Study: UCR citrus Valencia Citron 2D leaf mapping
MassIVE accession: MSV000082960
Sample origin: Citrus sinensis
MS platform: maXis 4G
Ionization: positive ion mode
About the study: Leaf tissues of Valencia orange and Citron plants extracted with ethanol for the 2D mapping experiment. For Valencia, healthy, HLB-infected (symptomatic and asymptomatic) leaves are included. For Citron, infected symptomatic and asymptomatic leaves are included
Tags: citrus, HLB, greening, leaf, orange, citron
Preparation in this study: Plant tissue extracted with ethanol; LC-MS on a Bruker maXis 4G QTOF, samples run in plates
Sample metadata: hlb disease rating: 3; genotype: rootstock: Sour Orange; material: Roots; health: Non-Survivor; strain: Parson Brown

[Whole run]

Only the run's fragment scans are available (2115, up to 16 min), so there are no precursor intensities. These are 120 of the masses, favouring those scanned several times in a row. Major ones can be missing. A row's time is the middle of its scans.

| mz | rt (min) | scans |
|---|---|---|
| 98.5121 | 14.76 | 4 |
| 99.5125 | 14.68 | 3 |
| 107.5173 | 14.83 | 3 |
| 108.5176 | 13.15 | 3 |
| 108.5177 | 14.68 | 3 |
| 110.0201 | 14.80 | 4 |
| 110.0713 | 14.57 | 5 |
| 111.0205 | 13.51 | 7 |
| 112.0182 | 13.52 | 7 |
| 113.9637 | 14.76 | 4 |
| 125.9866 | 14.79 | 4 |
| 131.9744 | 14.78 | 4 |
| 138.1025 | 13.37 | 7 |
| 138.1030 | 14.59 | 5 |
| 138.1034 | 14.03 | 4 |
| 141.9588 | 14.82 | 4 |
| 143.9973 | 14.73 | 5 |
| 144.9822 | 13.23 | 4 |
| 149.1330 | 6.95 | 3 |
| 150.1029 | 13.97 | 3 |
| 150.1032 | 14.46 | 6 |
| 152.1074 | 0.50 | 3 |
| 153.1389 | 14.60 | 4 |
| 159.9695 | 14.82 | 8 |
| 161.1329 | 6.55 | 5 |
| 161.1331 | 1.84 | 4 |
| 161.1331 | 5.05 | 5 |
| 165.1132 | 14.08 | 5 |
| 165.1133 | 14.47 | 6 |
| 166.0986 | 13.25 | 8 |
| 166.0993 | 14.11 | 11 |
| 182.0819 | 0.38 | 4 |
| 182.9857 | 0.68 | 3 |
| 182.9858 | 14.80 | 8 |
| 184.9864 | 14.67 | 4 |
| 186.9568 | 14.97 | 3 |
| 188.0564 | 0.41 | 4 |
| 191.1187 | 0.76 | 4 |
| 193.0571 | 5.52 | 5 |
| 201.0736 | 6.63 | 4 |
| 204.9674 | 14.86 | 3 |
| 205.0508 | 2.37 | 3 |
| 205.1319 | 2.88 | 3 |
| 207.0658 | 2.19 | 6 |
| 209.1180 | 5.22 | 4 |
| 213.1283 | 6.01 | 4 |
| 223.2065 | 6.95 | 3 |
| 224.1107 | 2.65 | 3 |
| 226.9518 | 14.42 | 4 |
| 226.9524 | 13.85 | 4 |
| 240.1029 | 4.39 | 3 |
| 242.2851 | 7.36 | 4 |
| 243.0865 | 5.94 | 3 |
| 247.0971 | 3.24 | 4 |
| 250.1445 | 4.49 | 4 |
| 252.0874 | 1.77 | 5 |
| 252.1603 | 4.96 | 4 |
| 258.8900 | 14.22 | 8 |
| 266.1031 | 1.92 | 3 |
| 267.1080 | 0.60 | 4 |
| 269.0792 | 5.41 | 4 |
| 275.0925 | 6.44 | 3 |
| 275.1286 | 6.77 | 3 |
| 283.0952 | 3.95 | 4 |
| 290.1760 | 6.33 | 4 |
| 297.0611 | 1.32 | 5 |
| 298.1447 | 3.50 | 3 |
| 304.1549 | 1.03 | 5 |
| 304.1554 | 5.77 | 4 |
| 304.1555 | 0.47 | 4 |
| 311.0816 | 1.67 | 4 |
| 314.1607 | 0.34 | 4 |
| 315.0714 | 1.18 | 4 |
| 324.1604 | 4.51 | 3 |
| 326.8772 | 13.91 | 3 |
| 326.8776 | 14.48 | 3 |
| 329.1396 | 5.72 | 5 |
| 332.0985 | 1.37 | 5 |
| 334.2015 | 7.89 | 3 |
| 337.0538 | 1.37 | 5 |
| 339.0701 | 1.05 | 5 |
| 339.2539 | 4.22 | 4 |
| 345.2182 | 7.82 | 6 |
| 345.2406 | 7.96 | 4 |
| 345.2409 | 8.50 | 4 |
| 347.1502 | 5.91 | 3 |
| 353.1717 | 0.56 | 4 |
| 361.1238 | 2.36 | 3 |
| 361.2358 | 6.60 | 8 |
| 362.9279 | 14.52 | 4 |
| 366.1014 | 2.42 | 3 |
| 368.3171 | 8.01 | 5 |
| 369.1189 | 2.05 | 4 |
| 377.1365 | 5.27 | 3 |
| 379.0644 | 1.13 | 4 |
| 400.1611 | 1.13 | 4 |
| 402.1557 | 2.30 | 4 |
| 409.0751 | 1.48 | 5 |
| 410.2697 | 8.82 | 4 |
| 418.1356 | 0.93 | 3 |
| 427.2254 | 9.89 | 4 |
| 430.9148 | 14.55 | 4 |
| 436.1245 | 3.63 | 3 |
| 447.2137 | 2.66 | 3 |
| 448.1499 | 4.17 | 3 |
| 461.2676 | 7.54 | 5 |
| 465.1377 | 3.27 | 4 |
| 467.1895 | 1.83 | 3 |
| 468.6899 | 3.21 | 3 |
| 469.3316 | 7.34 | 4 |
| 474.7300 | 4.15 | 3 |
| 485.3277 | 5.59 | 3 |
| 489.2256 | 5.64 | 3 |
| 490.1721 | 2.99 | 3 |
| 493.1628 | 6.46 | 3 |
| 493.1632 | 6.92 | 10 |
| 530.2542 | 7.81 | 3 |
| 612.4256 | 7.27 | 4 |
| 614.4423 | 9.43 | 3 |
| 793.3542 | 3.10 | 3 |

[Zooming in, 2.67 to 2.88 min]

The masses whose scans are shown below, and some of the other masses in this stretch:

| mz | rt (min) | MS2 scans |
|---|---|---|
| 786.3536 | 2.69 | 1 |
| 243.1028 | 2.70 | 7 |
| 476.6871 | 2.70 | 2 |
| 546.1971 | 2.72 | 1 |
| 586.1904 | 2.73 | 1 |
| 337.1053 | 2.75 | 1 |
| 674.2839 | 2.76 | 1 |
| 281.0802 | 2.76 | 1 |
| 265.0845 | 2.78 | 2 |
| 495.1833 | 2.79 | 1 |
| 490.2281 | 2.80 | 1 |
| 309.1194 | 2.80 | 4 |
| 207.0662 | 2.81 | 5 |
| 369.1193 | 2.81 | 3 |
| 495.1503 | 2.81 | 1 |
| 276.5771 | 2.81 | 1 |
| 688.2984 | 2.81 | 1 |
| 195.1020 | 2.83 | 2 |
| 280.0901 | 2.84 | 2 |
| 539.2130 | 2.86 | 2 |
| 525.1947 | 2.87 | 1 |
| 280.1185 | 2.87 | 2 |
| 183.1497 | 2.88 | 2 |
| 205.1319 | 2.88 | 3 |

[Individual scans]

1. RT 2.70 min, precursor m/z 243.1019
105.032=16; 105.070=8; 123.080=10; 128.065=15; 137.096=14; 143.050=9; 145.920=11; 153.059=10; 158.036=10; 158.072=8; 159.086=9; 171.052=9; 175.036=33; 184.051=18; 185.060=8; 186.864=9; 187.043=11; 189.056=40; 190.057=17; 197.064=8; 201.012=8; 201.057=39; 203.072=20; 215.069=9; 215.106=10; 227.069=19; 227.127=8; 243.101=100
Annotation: The ion is C15H15O3+.

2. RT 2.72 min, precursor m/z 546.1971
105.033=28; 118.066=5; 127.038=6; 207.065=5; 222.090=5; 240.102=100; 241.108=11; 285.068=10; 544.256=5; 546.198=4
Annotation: Ion formula probably C27H32NO11+. (p = 0.51).
Peak assignments:
  546.198 = C27H32NO11+ precursor
  240.102 = C15H14NO2+
  222.090 = C15H12NO+
  207.065 = C11H11O4+
  127.038 = C6H7O3+
  105.033 = C7H5O+

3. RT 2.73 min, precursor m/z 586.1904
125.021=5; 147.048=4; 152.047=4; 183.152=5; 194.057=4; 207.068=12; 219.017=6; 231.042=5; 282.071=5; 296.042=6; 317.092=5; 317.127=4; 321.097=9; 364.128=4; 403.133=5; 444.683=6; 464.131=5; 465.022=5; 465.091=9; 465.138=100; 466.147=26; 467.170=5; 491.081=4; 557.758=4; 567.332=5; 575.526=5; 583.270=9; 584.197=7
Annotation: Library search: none. Candidate ion formulas, none certain: C22H37NO15P+ 0.23; C29H32NO12+ 0.08.

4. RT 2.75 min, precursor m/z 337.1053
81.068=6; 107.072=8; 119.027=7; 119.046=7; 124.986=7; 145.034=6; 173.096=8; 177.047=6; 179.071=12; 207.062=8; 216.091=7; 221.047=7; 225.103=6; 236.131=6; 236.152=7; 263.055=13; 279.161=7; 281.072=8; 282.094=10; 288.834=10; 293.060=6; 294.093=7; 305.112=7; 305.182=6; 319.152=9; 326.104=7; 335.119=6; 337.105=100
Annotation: Ion formula probably C18H18NaO5+. A better scan would help confirm this.

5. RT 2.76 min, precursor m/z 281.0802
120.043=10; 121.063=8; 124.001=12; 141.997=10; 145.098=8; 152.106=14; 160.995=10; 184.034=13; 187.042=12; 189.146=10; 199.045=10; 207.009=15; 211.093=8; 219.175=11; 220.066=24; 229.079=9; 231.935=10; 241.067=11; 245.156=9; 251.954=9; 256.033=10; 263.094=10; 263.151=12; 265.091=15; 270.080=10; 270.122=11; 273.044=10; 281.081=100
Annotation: Ion formula probably C15H14NaO4+. Another ion of the same compound would help confirm this. Some main peaks are unassigned, so the spectrum may be mixed.

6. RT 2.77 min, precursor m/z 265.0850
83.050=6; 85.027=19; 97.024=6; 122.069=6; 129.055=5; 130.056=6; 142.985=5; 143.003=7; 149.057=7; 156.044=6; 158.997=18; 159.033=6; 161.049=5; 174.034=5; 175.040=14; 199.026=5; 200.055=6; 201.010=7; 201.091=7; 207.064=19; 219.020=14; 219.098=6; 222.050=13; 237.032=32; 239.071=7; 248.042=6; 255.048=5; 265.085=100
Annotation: Ion formula probably C15H14NaO3+. Another ion of the same compound would help confirm this.

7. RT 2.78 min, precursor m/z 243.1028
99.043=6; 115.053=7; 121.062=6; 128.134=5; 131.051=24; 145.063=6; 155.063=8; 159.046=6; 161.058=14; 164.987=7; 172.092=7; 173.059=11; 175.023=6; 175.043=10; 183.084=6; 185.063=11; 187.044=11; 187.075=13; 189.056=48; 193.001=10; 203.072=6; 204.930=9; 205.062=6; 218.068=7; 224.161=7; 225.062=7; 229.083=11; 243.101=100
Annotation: Ion C15H15O3+, likely [M+H]+ of C15H14O3; structure open.

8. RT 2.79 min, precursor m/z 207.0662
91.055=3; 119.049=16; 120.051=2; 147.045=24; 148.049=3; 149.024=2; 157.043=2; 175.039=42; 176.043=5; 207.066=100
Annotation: The ion is C11H11O4+. Possibly formed in the source. (p = 1.00).
Peak assignments:
  207.066 = C11H11O4+ precursor
  175.039 = C10H7O3+
  149.024 = C8H5O3+
  147.045 = C9H7O2+
  119.049 = C8H7O+
  91.055 = C7H7+

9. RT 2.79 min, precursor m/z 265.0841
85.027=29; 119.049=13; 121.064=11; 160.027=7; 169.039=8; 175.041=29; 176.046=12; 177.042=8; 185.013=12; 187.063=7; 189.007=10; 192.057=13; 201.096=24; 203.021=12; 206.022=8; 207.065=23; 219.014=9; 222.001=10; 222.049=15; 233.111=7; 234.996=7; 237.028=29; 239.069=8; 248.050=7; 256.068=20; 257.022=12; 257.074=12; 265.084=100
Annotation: Ion formula probably C15H14NaO3+. Another ion of the same compound would help confirm this. Some main peaks are unassigned, so the spectrum may be mixed.

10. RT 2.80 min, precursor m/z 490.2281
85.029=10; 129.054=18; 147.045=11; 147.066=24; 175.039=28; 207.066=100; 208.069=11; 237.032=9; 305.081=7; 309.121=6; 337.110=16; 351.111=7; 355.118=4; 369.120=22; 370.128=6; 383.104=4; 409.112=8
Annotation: Ion formula probably C22H36NO11+. Another ion of the same compound would help confirm this. (p = 0.61).
Peak assignments:
  337.110 = C13H21O10+
  207.066 = C11H11O4+
  175.039 = C10H7O3+
  147.066 = C6H11O4+
  147.045 = C9H7O2+
  129.054 = C6H9O3+
  85.029 = C4H5O2+

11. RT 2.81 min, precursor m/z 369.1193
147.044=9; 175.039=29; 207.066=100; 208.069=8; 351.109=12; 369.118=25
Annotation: The ion is C17H21O9+. (p = 1.00).
Peak assignments:
  369.118 = C17H21O9+ precursor
  351.109 = C17H19O8+
  207.066 = C11H11O4+
  175.039 = C10H7O3+
  147.044 = C9H7O2+

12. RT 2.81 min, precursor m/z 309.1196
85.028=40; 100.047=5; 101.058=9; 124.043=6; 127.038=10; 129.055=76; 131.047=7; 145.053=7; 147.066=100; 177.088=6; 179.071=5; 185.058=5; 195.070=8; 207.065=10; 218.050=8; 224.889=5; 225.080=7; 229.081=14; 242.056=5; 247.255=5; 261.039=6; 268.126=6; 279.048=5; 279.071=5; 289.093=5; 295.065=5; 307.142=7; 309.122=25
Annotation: Ion C12H21O9+, likely [M+H]+ of C12H20O9; structure open. (p = 0.81).
Peak assignments:
  279.071 = C10H15O9+
  207.065 = C11H11O4+
  179.071 = C10H11O3+
  147.066 = C6H11O4+
  129.055 = C6H9O3+
  127.038 = C6H7O3+
  101.058 = C5H9O2+
  85.028 = C4H5O2+

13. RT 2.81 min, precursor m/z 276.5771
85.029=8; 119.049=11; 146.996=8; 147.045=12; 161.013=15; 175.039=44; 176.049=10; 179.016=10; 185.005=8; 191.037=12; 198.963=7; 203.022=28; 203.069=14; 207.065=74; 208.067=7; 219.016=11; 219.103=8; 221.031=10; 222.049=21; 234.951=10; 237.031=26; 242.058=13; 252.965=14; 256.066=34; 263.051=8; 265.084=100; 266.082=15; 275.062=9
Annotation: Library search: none. Formula: undetermined.

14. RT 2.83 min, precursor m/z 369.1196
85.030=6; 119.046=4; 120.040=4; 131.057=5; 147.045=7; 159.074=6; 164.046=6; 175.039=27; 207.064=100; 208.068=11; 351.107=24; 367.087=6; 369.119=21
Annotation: The ion is C17H21O9+. (p = 1.00). Class: Cinnamic acids and derivatives.
Ranked candidates for C17H22O10 [M+H-H2O]+:
  0.17 COc1cc(C=CC(=O)OCC(O)C(O)C(O)C(O)C=O)cc(OC)c1O
  0.11 COc1cc(C=CC(=O)OCC2OC(O)C(O)C(O)C2O)cc(OC)c1O
  0.10 Sinapoylhexoside, COc1cc(C=CC(=O)OC2OC(CO)C(O)C(O)C2O)cc(OC)c1O
  0.62 something else
Peak assignments:
  369.119 = C17H21O9+ precursor
  351.107 = C17H19O8+
  207.064 = C11H11O4+
  175.039 = C10H7O3+
  85.030 = C4H5O2+

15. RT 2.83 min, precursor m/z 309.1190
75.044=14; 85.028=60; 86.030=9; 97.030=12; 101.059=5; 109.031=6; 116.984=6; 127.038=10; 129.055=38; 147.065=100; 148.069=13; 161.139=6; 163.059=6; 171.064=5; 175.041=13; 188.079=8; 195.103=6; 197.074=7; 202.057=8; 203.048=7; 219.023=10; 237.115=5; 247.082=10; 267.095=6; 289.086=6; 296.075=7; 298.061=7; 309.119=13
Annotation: Ion C12H21O9+, likely [M+H]+ of C12H20O9; structure open. (p = 0.80).
Ranked candidates:
  0.15 OCC1OC(OC2C3COC2C(O)CO3)C(O)C(O)C1O as [M+H]+
  0.14 Neohesperidose, CC1OC(OC2C(O)OC(CO)C(O)C2O)C(O)C(O)C1O as [M+H-H2O]+
  0.04 CC1(C(=O)O)OC1CCOC1OC(CO)C(O)C(O)C1O as [M+H]+
  0.67 something else
Peak assignments:
  309.119 = C12H21O9+ precursor
  247.082 = C10H15O7+
  195.103 = C11H15O3+
  171.064 = C8H11O4+
  163.059 = C6H11O5+
  147.065 = C6H11O4+
  129.055 = C6H9O3+
  127.038 = C6H7O3+
  101.059 = C5H9O2+
  97.030 = C5H5O2+
  85.028 = C4H5O2+
  75.044 = C3H7O2+

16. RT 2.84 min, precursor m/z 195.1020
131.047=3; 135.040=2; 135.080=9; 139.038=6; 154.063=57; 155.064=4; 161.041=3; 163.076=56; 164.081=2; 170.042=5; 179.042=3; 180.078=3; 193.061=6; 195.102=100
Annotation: [M+H]+ of C11H14O3; best candidate, uncertain: Methoxyeugenol, C=CCc1cc(OC)c(O)c(OC)c1. (p = 0.53).
Ranked candidates for C11H14O3 [M+H]+:
  0.53 Methoxyeugenol, C=CCc1cc(OC)c(O)c(OC)c1
  0.47 something else
Peak assignments:
  195.102 = C11H15O3+ precursor
  163.076 = C10H11O2+
  139.038 = C7H7O3+
  135.080 = C9H11O+

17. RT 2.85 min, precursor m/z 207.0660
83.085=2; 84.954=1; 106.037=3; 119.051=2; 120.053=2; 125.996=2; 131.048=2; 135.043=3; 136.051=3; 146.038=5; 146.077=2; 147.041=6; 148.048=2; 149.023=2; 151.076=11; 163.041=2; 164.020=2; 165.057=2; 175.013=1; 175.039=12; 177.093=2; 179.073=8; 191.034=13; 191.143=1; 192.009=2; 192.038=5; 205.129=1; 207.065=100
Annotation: The ion is C11H11O4+. Possibly formed in the source.

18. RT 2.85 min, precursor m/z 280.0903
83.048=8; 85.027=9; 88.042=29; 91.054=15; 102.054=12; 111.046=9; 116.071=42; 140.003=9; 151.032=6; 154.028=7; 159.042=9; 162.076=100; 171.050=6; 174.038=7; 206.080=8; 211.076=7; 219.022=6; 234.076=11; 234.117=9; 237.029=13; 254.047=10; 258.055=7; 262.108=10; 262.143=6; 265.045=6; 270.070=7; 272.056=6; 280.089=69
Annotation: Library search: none. Formula: undetermined. Fragments with one fitting formula: 116.071 C5H10NO2+, 102.054 C4H8NO2+.

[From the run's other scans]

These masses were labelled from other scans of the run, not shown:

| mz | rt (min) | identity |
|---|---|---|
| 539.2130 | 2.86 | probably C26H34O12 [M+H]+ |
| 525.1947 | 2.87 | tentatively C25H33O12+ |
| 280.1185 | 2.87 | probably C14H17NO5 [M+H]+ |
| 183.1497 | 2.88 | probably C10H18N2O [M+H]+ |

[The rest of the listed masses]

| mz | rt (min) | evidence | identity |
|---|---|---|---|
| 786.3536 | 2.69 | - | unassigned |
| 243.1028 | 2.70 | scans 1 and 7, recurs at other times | probably C15H14O3 [M+H]+ (perhaps background, or a peak's tail) |
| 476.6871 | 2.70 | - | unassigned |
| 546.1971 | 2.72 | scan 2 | tentatively C27H32NO11+ |
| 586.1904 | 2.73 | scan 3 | unassigned |
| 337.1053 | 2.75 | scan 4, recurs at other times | tentatively C18H18NaO5+ (perhaps background, or a peak's tail) |
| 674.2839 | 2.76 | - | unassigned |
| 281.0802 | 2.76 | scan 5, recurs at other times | tentatively C15H14NaO4+ (the spectrum may be mixed) (perhaps background, or a peak's tail) |
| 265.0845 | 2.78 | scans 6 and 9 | tentatively C15H14NaO3+ |
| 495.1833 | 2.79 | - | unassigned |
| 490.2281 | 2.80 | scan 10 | tentatively C22H36NO11+ |
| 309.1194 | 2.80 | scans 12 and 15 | probably C12H20O9 [M+H]+ |
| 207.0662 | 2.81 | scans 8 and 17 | C11H11O4+ |
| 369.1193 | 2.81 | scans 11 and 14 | C17H21O9+ |
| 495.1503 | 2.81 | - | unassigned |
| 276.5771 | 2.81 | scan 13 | unassigned |
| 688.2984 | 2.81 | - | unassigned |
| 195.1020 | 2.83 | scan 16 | tentatively Methoxyeugenol, C11H14O3 [M+H]+ |
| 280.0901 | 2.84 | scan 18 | unassigned |
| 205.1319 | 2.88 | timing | probably [M+Na]+ of the molecule that gives 183.1497 (C10H18N2O) |

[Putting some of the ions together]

- At 2.88 min, 2 masses probably come from one molecule, C10H18N2O: 183.1497 [M+H]+ and 205.1319 [M+Na]+.